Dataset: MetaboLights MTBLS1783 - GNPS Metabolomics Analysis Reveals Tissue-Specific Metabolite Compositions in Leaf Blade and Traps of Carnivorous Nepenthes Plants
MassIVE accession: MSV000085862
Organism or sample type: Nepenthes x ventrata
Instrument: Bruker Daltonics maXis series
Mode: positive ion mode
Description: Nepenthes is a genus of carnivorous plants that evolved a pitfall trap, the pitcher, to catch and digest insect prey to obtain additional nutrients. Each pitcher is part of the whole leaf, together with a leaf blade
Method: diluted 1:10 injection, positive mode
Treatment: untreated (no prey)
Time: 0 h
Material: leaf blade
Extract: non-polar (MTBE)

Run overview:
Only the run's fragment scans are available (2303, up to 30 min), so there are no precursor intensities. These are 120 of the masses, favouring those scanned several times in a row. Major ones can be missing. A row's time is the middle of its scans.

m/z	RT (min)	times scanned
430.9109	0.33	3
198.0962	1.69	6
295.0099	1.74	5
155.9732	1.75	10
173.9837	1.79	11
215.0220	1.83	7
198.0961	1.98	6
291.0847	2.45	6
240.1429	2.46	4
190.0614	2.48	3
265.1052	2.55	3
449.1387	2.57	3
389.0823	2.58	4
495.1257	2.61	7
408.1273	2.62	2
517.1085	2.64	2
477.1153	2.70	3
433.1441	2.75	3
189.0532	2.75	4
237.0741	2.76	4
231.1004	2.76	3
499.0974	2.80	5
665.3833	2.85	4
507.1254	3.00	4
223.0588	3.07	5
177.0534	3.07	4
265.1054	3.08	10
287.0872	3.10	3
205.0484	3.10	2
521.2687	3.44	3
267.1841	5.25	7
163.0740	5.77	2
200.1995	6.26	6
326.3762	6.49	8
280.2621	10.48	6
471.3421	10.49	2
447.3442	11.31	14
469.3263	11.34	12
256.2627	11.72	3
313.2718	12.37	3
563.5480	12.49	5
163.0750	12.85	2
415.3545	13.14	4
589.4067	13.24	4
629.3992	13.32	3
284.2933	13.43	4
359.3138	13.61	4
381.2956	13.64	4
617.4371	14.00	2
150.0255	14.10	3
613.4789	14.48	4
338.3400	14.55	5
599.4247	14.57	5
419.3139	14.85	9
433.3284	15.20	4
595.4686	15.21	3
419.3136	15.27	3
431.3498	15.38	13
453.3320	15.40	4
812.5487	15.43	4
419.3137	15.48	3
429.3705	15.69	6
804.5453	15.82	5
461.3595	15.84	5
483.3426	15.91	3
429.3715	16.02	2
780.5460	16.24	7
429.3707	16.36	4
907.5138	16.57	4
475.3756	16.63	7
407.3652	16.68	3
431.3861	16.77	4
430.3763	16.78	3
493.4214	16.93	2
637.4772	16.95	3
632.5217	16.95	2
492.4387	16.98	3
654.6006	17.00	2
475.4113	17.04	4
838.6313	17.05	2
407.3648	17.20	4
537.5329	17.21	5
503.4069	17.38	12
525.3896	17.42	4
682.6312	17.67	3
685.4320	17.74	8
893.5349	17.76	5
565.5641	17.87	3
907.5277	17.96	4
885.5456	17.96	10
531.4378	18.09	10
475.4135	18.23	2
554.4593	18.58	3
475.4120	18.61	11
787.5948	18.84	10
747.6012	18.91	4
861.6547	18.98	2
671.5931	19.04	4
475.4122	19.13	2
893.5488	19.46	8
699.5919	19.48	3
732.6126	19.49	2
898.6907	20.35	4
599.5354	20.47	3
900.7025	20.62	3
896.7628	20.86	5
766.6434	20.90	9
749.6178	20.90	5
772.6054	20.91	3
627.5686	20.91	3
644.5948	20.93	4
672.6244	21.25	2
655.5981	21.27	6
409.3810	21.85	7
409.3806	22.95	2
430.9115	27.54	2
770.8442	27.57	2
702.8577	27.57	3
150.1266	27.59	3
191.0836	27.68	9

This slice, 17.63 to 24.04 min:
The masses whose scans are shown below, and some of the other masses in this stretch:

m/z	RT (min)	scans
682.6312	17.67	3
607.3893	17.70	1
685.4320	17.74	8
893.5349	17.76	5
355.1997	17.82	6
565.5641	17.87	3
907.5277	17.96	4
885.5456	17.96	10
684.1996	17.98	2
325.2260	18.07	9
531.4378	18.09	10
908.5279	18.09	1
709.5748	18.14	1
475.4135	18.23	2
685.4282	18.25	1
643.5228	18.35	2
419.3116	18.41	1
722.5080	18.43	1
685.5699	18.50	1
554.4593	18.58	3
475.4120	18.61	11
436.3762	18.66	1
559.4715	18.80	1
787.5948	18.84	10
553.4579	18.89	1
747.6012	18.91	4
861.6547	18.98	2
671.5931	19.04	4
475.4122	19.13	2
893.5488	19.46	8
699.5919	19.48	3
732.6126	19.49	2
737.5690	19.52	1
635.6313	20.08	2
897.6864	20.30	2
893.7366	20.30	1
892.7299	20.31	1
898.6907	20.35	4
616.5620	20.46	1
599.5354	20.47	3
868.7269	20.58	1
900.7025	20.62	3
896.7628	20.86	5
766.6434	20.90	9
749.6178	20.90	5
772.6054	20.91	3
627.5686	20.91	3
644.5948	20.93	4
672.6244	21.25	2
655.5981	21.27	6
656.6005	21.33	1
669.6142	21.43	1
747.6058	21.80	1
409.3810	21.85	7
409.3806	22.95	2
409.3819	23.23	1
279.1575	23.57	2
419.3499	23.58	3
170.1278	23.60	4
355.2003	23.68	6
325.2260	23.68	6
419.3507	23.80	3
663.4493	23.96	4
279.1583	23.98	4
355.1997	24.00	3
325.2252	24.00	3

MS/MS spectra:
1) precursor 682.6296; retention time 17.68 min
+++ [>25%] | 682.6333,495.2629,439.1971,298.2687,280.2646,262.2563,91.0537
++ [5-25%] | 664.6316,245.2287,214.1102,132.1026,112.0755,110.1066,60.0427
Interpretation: Ion formula probably C42H84NO5+. Much of the strong signal is not assigned to this ion.

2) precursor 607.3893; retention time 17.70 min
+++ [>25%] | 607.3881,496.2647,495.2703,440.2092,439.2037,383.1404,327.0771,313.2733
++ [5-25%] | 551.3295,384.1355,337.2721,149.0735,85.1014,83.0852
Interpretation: Ion C38H56O4P+, likely [M+H]+ of C38H55O4P; structure open. Class: Organic phosphoric acids and derivatives.
Candidates for C38H55O4P [M+H]+, with the chance of each: CC(C)(C)c1ccc(OP(=O)(Oc2ccc(C(C)(C)C)cc2C(C)(C)C)Oc2ccc(C(C)(C)C)cc2C(C)(C)C)cc1 (in silico): 0.12; (2-tert-butylphenyl) bis(2,4-ditert-butylphenyl) phosphate, CC(C)(C)c1ccc(OP(=O)(Oc2ccccc2C(C)(C)C)Oc2ccc(C(C)(C)C)cc2C(C)(C)C)c(C(C)(C)C)c1: 0.03; something else: 0.85
Annotated peaks: 607.3881 C38H56O4P+ (precursor); 551.3295 C34H48O4P+ (C4H8 lost); 439.2037 C26H32O4P+; 383.1404 C22H24O4P+; 327.0771 C18H16O4P+; 85.1014 C6H13+; 83.0852 C6H11+

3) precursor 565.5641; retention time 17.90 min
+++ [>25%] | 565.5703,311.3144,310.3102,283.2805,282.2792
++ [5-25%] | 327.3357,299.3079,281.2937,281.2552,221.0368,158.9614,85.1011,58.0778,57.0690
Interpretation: [M+H]+ of C36H72N2O2; a weak lead is N-[2-(hexadecanoylamino)ethyl]octadecanamide, CCCCCCCCCCCCCCCCCC(=O)NCCNC(=O)CCCCCCCCCCCCCCC or something close to it.
Candidates for C36H72N2O2 [M+H]+, with the chance of each: N-[2-(hexadecanoylamino)ethyl]octadecanamide, CCCCCCCCCCCCCCCCCC(=O)NCCNC(=O)CCCCCCCCCCCCCCC: 0.39; something else: 0.61
Annotated peaks: 565.5703 C36H73N2O2+ (precursor); 327.3357 C20H43N2O+; 310.3102 C20H40NO+; 282.2792 C18H36NO+; 281.2937 C18H37N2+; 85.1011 C6H13+; 57.0690 C4H9+

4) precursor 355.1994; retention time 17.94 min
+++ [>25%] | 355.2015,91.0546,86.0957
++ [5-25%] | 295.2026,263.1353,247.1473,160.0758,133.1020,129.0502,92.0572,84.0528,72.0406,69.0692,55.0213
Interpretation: Candidate ion formulas, none certain: C21H27N2O3+, score 0.57. Top candidate: [M+H]+ of C21H26N2O3. Under C21H27N2O3+: peaks explained: 247.1473 C19H19+, 160.0758 C10H10NO+, 133.1020 C10H13+, 91.0546 C7H7+, 86.0957 C5H12N+, 69.0692 C5H9+. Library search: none.

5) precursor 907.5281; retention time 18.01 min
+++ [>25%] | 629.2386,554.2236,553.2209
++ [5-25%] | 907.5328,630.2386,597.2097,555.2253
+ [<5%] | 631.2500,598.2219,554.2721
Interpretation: Ion formula probably C55H72N4NaO6+.
Candidates for C55H72N4O6 [M+Na]+, with the chance of each: Pheophytin-b, C=Cc1c(C)c2cc3nc(c4c5[nH]c(cc6nc(cc1[nH]2)C(C=O)=C6CC)c(C)c5C(=O)C4C(=O)OC)C(CCC(=O)OCC=C(C)CCCC(C)CCCC(C)CCCC(C)C)C3C: 0.12; something else: 0.88
Annotated peaks: 907.5328 C55H72N4NaO6+ (precursor); 597.2097 C34H30N4NaO5+

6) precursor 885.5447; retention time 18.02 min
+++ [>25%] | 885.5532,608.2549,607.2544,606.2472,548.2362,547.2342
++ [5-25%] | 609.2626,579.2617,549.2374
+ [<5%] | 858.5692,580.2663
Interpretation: Ion C55H73N4O6+, likely [M+H]+ of C55H72N4O6; structure open. Class: Tetrapyrroles and derivatives.
Annotated peaks: 885.5532 C55H73N4O6+ (precursor); 607.2544 C35H35N4O6+; 606.2472 C35H34N4O6+•; 579.2617 C34H35N4O5+; 547.2342 C33H31N4O4+

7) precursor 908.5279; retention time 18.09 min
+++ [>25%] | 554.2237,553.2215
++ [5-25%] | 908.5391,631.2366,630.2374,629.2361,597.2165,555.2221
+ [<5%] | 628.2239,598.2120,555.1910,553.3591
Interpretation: Ion formula probably C55H72N4NaO6+. The selected precursor is its M+1 isotope peak.

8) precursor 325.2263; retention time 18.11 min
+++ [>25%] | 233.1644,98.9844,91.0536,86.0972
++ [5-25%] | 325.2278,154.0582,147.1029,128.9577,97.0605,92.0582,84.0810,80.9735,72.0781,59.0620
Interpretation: [M]+ of C21H29N2O, probably Denatonium, CC[N+](CC)(CC(=O)Nc1c(C)cccc1C)Cc1ccccc1. Class: Carboxylic acids and derivatives.
Candidates for C21H29N2O [M]+, with the chance of each: Denatonium, CC[N+](CC)(CC(=O)Nc1c(C)cccc1C)Cc1ccccc1: 0.86; something else: 0.14
Annotated peaks: 325.2278 C21H29N2O+ (precursor); 233.1644 C14H21N2O+ (C7H8 lost); 91.0536 C7H7+ benzyl/tropylium; 86.0972 C5H12N+; 84.0810 C5H10N+

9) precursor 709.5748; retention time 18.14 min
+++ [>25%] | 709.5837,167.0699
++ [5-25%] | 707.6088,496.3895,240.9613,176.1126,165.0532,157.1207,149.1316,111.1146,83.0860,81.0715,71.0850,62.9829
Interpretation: Ion formula probably C46H77O5+.
Annotated peaks: 709.5837 C46H77O5+ (precursor); 496.3895 C33H52O3+•; 167.0699 C9H11O3+; 165.0532 C9H9O3+; 149.1316 C11H17+; 83.0860 C6H11+; 71.0850 C5H11+

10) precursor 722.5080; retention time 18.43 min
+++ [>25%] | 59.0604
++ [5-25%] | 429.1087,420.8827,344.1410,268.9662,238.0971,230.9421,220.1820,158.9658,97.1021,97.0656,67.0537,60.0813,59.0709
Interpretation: By mass alone: 97.1021 C7H13+, 97.0656 C6H9O+, 67.0537 C5H7+, 60.0813 C3H10N+, 59.0604 C2H7N2+. No confident formula. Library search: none.

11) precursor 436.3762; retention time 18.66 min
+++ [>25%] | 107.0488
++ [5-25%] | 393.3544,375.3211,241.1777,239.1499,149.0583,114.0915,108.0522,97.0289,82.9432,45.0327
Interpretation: Ion formula probably C27H50NO3+.
Candidates for C27H46O3 [M+NH4]+, with the chance of each: 21-(4-hydroxyphenyl)henicosanoic acid, O=C(O)CCCCCCCCCCCCCCCCCCCCc1ccc(O)cc1: 0.20; octadecyl 3-(4-hydroxyphenyl)propanoate, CCCCCCCCCCCCCCCCCCOC(=O)CCc1ccc(O)cc1: 0.08; something else: 0.72
Annotated peaks: 241.1777 C14H25O3+; 239.1499 C13H21NO3+•; 149.0583 C9H9O2+; 107.0488 C7H7O+; 97.0289 C5H5O2+; 45.0327 C2H5O+

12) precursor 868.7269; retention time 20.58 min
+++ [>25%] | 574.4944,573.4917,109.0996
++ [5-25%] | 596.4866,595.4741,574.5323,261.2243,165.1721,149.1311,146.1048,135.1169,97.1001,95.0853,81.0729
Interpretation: Ion formula probably C55H98NO6+. This scan alone may not settle the call.
Annotated peaks: 596.4866 C35H66NO6+; 595.4741 C39H63O4+; 574.5323 C41H68N+; 149.1311 C11H17+; 135.1169 C10H15+; 97.1001 C7H13+; 95.0853 C7H11+

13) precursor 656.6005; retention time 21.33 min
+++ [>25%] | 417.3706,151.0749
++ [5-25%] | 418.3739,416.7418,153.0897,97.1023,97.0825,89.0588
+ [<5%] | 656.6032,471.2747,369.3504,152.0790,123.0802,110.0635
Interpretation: Ion formula probably C44H79O3+. The selected precursor is its M+1 isotope peak.

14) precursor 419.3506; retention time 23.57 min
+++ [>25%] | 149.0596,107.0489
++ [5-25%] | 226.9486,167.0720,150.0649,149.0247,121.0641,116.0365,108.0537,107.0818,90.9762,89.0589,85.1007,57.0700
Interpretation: Ion C27H47O3+, likely [M+H]+ of C27H46O3; structure open. This scan alone may not settle the call.
Candidates for C27H46O3 [M+H]+, with the chance of each: octadecyl 3-(4-hydroxyphenyl)propanoate, CCCCCCCCCCCCCCCCCCOC(=O)CCc1ccc(O)cc1: 0.18; octadecyl 3-(2-hydroxyphenyl)propanoate, CCCCCCCCCCCCCCCCCCOC(=O)CCc1ccccc1O: 0.10; decyl 3-(3,5-ditert-butyl-4-hydroxyphenyl)propanoate, CCCCCCCCCCOC(=O)CCc1cc(C(C)(C)C)c(O)c(C(C)(C)C)c1: 0.03; 3-(4-octadecoxyphenyl)propanoic acid, CCCCCCCCCCCCCCCCCCOc1ccc(CCC(=O)O)cc1: 0.03; something else: 0.66
Annotated peaks: 149.0596 C9H9O2+; 121.0641 C8H9O+; 107.0489 C7H7O+; 85.1007 C6H13+; 57.0700 C4H9+

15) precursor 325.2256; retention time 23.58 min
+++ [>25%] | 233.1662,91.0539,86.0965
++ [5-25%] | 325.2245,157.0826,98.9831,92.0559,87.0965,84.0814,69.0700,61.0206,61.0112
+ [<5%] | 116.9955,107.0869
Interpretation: [M]+ of C21H29N2O, probably Denatonium, CC[N+](CC)(CC(=O)Nc1c(C)cccc1C)Cc1ccccc1. Class: Carboxylic acids and derivatives.
Candidates for C21H29N2O [M]+, with the chance of each: Denatonium, CC[N+](CC)(CC(=O)Nc1c(C)cccc1C)Cc1ccccc1: 0.87; something else: 0.13
Annotated peaks: 325.2245 C21H29N2O+ (precursor); 91.0539 C7H7+ benzyl/tropylium; 86.0965 C5H12N+; 84.0814 C5H10N+; 69.0700 C5H9+

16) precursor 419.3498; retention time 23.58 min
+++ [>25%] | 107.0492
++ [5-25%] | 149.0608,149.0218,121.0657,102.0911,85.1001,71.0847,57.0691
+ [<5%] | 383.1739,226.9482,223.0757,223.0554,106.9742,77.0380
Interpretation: Ion C27H47O3+, likely [M+H]+ of C27H46O3; structure open.
Candidates for C27H46O3 [M+H]+, with the chance of each: octadecyl 3-(4-hydroxyphenyl)propanoate, CCCCCCCCCCCCCCCCCCOC(=O)CCc1ccc(O)cc1: 0.29; something else: 0.71
Annotated peaks: 121.0657 C8H9O+; 107.0492 C7H7O+; 85.1001 C6H13+; 77.0380 C6H5+; 71.0847 C5H11+; 57.0691 C4H9+

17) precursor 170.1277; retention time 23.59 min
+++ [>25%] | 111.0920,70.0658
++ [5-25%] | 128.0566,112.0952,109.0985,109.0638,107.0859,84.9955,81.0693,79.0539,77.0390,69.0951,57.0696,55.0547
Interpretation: Ion C8H16N3O+, likely [M+H]+ of C8H15N3O; structure open.
Candidates for C8H15N3O [M+H]+, with the chance of each: 1-(3-amino-3,8-diazabicyclo[3.2.1]octan-8-yl)ethanone, CC(=O)N1C2CCC1CN(N)C2: 0.09; N#CCC(NN)C1CCC(O)C1 (in silico): 0.04; N#CCC(NN)C1CCCC1O (in silico): 0.03; something else: 0.84
Annotated peaks: 111.0920 C6H11N2+ (C2H5NO lost); 109.0638 C7H9O+ (CH7N3 lost); 81.0693 C6H9+ (C2H7N3O lost); 79.0539 C6H7+ (C2H9N3O lost); 77.0390 C6H5+; 70.0658 C4H8N+; 57.0696 C4H9+; 55.0547 C4H7+

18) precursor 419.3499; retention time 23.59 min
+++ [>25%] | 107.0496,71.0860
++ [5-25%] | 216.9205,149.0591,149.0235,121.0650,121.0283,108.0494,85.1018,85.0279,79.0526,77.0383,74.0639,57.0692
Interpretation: [M+H]+ of C27H46O3; a weak lead is octadecyl 3-(4-hydroxyphenyl)propanoate, CCCCCCCCCCCCCCCCCCOC(=O)CCc1ccc(O)cc1 or something close to it.
Annotated peaks: 149.0591 C9H9O2+; 121.0650 C8H9O+; 121.0283 C7H5O2+; 107.0496 C7H7O+; 85.1018 C6H13+; 85.0279 C4H5O2+; 77.0383 C6H5+; 71.0860 C5H11+; 57.0692 C4H9+

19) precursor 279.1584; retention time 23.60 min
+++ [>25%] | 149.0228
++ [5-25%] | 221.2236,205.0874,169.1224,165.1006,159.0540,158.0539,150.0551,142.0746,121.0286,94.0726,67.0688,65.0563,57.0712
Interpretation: Ion C16H23O4+, likely [M+H]+ of C16H22O4; structure open. Class: Benzene and substituted derivatives.
Candidates for C16H22O4 [M+H]+, with the chance of each: Dibutyl phthalate, CCCCOC(=O)c1ccccc1C(=O)OCCCC: 0.26; Diisobutyl phthalate, CC(C)COC(=O)c1ccccc1C(=O)OCC(C)C: 0.08; O=C1CCC2(CC1)OOC1(O2)C2CC3CC(C2)CC1C3: 0.08; Butyl isobutyl phthalate, CCCCOC(=O)c1ccccc1C(=O)OCC(C)C: 0.04; something else: 0.54
Annotated peaks: 169.1224 C10H17O2+; 149.0228 C8H5O3+; 121.0286 C7H5O2+

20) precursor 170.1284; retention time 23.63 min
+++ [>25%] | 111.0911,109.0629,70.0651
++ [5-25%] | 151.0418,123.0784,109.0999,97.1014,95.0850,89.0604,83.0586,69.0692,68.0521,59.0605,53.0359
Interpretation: Ion C8H16N3O+, likely [M+H]+ of C8H15N3O; structure open. This scan alone may not settle the call.
Annotated peaks: 123.0784 C6H9N3+•; 111.0911 C6H11N2+ (C2H5NO lost); 109.0629 C5H7N3+•; 97.1014 C7H13+ (CH3N3O lost); 95.0850 C7H11+ (CH5N3O lost); 70.0651 C4H8N+; 69.0692 C5H9+; 59.0605 C2H7N2+

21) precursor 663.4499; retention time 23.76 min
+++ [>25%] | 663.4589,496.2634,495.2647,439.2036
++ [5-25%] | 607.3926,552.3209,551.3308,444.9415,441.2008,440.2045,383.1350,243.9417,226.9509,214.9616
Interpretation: Ion C42H64O4P+, likely [M+H]+ of C42H63O4P; structure open. This scan alone may not settle the call.
Candidates for C42H63O4P [M+H]+, with the chance of each: Tris(2,4-di-tert-butylphenyl)phosphate, CC(C)(C)c1ccc(OP(=O)(Oc2ccc(C(C)(C)C)cc2C(C)(C)C)Oc2ccc(C(C)(C)C)cc2C(C)(C)C)c(C(C)(C)C)c1: 0.19; tris(2,3-ditert-butylphenyl) phosphate, CC(C)(C)c1cccc(OP(=O)(Oc2cccc(C(C)(C)C)c2C(C)(C)C)Oc2cccc(C(C)(C)C)c2C(C)(C)C)c1C(C)(C)C: 0.04; tris(2,6-ditert-butylphenyl) phosphate, CC(C)(C)c1cccc(C(C)(C)C)c1OP(=O)(Oc1c(C(C)(C)C)cccc1C(C)(C)C)Oc1c(C(C)(C)C)cccc1C(C)(C)C: 0.03; something else: 0.74
Annotated peaks: 663.4589 C42H64O4P+ (precursor); 607.3926 C38H56O4P+ (C4H8 lost); 551.3308 C34H48O4P+; 495.2647 C30H40O4P+; 439.2036 C26H32O4P+

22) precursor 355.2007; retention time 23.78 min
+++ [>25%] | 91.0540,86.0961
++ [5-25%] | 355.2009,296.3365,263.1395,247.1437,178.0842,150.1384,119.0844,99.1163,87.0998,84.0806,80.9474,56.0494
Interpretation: Ion formula probably C21H27N2O3+. This scan alone may not settle the call.
Annotated peaks: 355.2009 C21H27N2O3+ (precursor); 263.1395 C14H19N2O3+ (C7H8 lost); 247.1437 C14H19N2O2+; 119.0844 C9H11+; 99.1163 C7H15+; 91.0540 C7H7+; 86.0961 C5H12N+; 84.0806 C5H10N+; 56.0494 C3H6N+

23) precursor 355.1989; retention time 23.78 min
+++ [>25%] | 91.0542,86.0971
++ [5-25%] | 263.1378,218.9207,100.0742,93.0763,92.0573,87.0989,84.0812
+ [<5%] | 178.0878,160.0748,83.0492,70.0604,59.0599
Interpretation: Ion formula probably C21H27N2O3+. This scan alone may not settle the call.
Annotated peaks: 263.1378 C14H19N2O3+ (C7H8 lost); 160.0748 C10H10NO+; 91.0542 C7H7+; 86.0971 C5H12N+; 84.0812 C5H10N+; 83.0492 C5H7O+; 59.0599 C2H7N2+

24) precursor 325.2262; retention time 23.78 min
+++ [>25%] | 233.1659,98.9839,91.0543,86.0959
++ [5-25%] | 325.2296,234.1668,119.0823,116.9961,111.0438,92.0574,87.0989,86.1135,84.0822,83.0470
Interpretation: [M]+ of C21H29N2O, probably Denatonium, CC[N+](CC)(CC(=O)Nc1c(C)cccc1C)Cc1ccccc1. Class: Carboxylic acids and derivatives. This scan alone may not settle the call.
Candidates for C21H29N2O [M]+, with the chance of each: Denatonium, CC[N+](CC)(CC(=O)Nc1c(C)cccc1C)Cc1ccccc1: 0.84; something else: 0.16
Annotated peaks: 325.2296 C21H29N2O+ (precursor); 233.1659 C14H21N2O+ (C7H8 lost); 91.0543 C7H7+ benzyl/tropylium; 86.0959 C5H12N+

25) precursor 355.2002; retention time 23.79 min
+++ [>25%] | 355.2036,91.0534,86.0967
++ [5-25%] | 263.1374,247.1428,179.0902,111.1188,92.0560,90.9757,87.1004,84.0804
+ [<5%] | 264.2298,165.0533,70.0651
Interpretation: Ion formula probably C21H27N2O3+. This scan alone may not settle the call.
Annotated peaks: 355.2036 C21H27N2O3+ (precursor); 263.1374 C14H19N2O3+ (C7H8 lost); 247.1428 C14H19N2O2+; 165.0533 C9H9O3+; 91.0534 C7H7+; 86.0967 C5H12N+; 84.0804 C5H10N+; 70.0651 C4H8N+

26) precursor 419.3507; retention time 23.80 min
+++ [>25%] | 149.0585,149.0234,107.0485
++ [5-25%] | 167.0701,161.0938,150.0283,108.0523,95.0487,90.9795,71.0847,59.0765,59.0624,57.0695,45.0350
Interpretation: Ion formula probably C27H47O3+. This scan alone may not settle the call.
Candidates for C27H46O3 [M+H]+, with the chance of each: octadecyl 3-(4-hydroxyphenyl)propanoate, CCCCCCCCCCCCCCCCCCOC(=O)CCc1ccc(O)cc1: 0.11; nonadecyl 2-(4-hydroxyphenyl)acetate, CCCCCCCCCCCCCCCCCCCOC(=O)Cc1ccc(O)cc1: 0.05; 3-(4-hydroxyphenyl)propyl octadecanoate, CCCCCCCCCCCCCCCCCC(=O)OCCCc1ccc(O)cc1: 0.04; something else: 0.80
Annotated peaks: 167.0701 C9H11O3+; 149.0585 C9H9O2+; 107.0485 C7H7O+; 95.0487 C6H7O+; 71.0847 C5H11+; 57.0695 C4H9+

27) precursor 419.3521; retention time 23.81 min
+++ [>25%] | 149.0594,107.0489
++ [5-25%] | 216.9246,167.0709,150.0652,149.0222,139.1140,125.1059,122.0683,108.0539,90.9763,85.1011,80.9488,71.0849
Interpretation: Ion formula probably C27H47O3+. This scan alone may not settle the call.
Candidates for C27H46O3 [M+H]+, with the chance of each: octadecyl 3-(4-hydroxyphenyl)propanoate, CCCCCCCCCCCCCCCCCCOC(=O)CCc1ccc(O)cc1: 0.11; nonadecyl 2-(4-hydroxyphenyl)acetate, CCCCCCCCCCCCCCCCCCCOC(=O)Cc1ccc(O)cc1: 0.05; 3-(4-hydroxyphenyl)propyl octadecanoate, CCCCCCCCCCCCCCCCCC(=O)OCCCc1ccc(O)cc1: 0.04; something else: 0.80
Annotated peaks: 167.0709 C9H11O3+; 149.0594 C9H9O2+; 107.0489 C7H7O+; 85.1011 C6H13+; 71.0849 C5H11+

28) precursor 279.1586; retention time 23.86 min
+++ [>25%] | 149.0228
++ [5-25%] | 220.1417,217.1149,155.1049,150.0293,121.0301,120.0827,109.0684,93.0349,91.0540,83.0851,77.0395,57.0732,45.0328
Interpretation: By mass alone: 91.0540 C7H7+, 83.0851 C6H11+, 77.0395 C6H5+, 45.0328 C2H5O+. No confident formula. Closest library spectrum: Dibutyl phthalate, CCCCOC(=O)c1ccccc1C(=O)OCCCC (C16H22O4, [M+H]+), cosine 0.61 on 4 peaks; too weak to name it.

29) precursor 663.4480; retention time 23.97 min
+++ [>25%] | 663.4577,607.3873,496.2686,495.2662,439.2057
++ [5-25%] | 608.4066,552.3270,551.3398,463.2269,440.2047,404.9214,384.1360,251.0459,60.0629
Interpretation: [M+H]+ of C42H63O4P, probably Tris(2,4-di-tert-butylphenyl)phosphate, CC(C)(C)c1ccc(OP(=O)(Oc2ccc(C(C)(C)C)cc2C(C)(C)C)Oc2ccc(C(C)(C)C)cc2C(C)(C)C)c(C(C)(C)C)c1. This scan alone may not settle the call.
Candidates for C42H63O4P [M+H]+, with the chance of each: Tris(2,4-di-tert-butylphenyl)phosphate, CC(C)(C)c1ccc(OP(=O)(Oc2ccc(C(C)(C)C)cc2C(C)(C)C)Oc2ccc(C(C)(C)C)cc2C(C)(C)C)c(C(C)(C)C)c1: 0.77; tris(3,5-ditert-butylphenyl) phosphate, CC(C)(C)c1cc(OP(=O)(Oc2cc(C(C)(C)C)cc(C(C)(C)C)c2)Oc2cc(C(C)(C)C)cc(C(C)(C)C)c2)cc(C(C)(C)C)c1: 0.03; something else: 0.20
Annotated peaks: 663.4577 C42H64O4P+ (precursor); 607.3873 C38H56O4P+ (C4H8 lost); 495.2662 C30H40O4P+; 439.2057 C26H32O4P+; 251.0459 C12H12O4P+

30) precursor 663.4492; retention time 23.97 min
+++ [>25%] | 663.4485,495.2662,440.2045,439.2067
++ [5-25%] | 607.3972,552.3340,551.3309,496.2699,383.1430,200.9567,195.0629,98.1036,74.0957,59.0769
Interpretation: Ion formula C42H64O4P+; adduct and structure open. This scan alone may not settle the call.

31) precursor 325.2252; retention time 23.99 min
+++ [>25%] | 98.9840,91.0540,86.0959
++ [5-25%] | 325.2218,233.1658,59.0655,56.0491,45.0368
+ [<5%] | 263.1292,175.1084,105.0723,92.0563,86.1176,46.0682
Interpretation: [M]+ of C21H29N2O, probably Denatonium, CC[N+](CC)(CC(=O)Nc1c(C)cccc1C)Cc1ccccc1.
Candidates for C21H29N2O [M]+, with the chance of each: Denatonium, CC[N+](CC)(CC(=O)Nc1c(C)cccc1C)Cc1ccccc1: 0.87; something else: 0.13
Annotated peaks: 233.1658 C14H21N2O+ (C7H8 lost); 91.0540 C7H7+ benzyl/tropylium; 86.0959 C5H12N+; 56.0491 C3H6N+

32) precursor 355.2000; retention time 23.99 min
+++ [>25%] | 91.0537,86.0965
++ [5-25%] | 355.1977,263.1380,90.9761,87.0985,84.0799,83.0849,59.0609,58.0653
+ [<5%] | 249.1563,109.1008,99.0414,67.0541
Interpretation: By mass alone: 91.0537 C7H7+, 86.0965 C5H12N+, 84.0799 C5H10N+, 83.0849 C6H11+, 59.0609 C2H7N2+, 58.0653 C3H8N+. Commonly read as 91.0537 (benzyl or tropylium), 86.0965 (leucine or isoleucine immonium), though other structures fit. No confident formula. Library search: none.

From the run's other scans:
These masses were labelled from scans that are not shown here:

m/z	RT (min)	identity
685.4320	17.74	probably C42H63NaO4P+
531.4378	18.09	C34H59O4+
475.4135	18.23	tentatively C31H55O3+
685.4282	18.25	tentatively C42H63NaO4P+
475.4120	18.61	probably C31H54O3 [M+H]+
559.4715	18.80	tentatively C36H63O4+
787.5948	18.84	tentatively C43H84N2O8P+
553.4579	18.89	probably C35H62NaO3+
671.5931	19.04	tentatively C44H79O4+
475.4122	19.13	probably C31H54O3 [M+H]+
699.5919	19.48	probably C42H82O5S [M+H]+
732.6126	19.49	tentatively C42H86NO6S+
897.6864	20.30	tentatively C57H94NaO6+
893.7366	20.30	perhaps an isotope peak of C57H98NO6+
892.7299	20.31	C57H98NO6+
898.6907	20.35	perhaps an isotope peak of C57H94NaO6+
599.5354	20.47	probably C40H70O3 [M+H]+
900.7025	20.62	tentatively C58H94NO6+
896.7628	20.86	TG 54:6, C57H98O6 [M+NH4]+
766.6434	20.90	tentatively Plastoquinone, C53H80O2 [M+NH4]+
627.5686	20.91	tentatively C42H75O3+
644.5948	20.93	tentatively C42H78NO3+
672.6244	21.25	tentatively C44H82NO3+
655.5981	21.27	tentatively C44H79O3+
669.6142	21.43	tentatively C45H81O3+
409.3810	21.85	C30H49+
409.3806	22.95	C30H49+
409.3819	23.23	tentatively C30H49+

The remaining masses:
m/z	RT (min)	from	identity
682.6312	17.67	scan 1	tentatively C42H84NO5+ (the spectrum may be mixed)
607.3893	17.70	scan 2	probably C38H55O4P [M+H]+
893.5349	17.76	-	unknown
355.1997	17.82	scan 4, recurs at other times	unknown (perhaps background, or a peak's tail)
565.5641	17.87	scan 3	tentatively N-[2-(hexadecanoylamino)ethyl]octadecanamide or an isomer, C36H72N2O2 [M+H]+, usually a lab contaminant
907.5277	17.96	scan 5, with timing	probably [M+Na]+ of the molecule that gives 885.5456 (C55H72N4O6)
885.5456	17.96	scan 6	probably C55H72N4O6 [M+H]+
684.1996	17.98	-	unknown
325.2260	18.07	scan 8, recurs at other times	likely Denatonium, C21H29N2O [M]+, usually a lab contaminant (perhaps background, or a peak's tail)
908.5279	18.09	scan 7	perhaps an isotope peak of C55H72N4NaO6+
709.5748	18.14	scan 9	tentatively C46H77O5+
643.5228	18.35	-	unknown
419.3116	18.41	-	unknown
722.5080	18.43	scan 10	unknown
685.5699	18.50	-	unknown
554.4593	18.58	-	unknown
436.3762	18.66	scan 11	tentatively C27H50NO3+
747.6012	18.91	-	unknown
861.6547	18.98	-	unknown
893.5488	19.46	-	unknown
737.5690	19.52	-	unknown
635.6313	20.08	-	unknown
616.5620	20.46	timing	probably [M+NH4]+ of the molecule that gives 599.5354 (C40H70O3)
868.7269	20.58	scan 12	tentatively C55H98NO6+
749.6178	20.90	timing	probably [M+H]+ of the molecule that gives 766.6434 (tentatively Plastoquinone)
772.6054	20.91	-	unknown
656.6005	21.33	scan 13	perhaps an isotope peak of C44H79O3+
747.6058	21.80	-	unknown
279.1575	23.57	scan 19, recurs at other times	probably C16H22O4 [M+H]+ (perhaps background, or a peak's tail)
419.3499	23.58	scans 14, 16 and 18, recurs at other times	tentatively octadecyl 3-(4-hydroxyphenyl)propanoate or an isomer, C27H46O3 [M+H]+, usually a lab contaminant (perhaps background, or a peak's tail)
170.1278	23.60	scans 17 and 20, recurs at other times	probably C8H15N3O [M+H]+ (perhaps background, or a peak's tail)
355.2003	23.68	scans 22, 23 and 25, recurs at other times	tentatively C21H27N2O3+ (perhaps background, or a peak's tail)
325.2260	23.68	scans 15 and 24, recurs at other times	likely Denatonium, C21H29N2O [M]+, usually a lab contaminant (perhaps background, or a peak's tail)
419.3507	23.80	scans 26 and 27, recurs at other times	tentatively C27H47O3+ (perhaps background, or a peak's tail)
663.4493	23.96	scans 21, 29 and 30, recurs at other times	likely Tris(2,4-di-tert-butylphenyl)phosphate, C42H63O4P [M+H]+, usually a lab contaminant (perhaps background, or a peak's tail)
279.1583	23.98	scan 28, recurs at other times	unknown (perhaps background, or a peak's tail)
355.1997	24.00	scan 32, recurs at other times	unknown (perhaps background, or a peak's tail)
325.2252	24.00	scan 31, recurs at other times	likely Denatonium, C21H29N2O [M]+, usually a lab contaminant (perhaps background, or a peak's tail)

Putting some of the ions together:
- At 17.96 min, 2 masses probably come from one molecule, C55H72N4O6: 885.5456 [M+H]+ and 907.5277 [M+Na]+.
- At 20.47 min, 2 masses probably come from one molecule, C40H70O3: 599.5354 [M+H]+ and 616.5620 [M+NH4]+.
- At 20.90 min, 2 masses probably come from one molecule, tentatively Plastoquinone (C53H80O2): 766.6434 [M+NH4]+ and 749.6178 [M+H]+.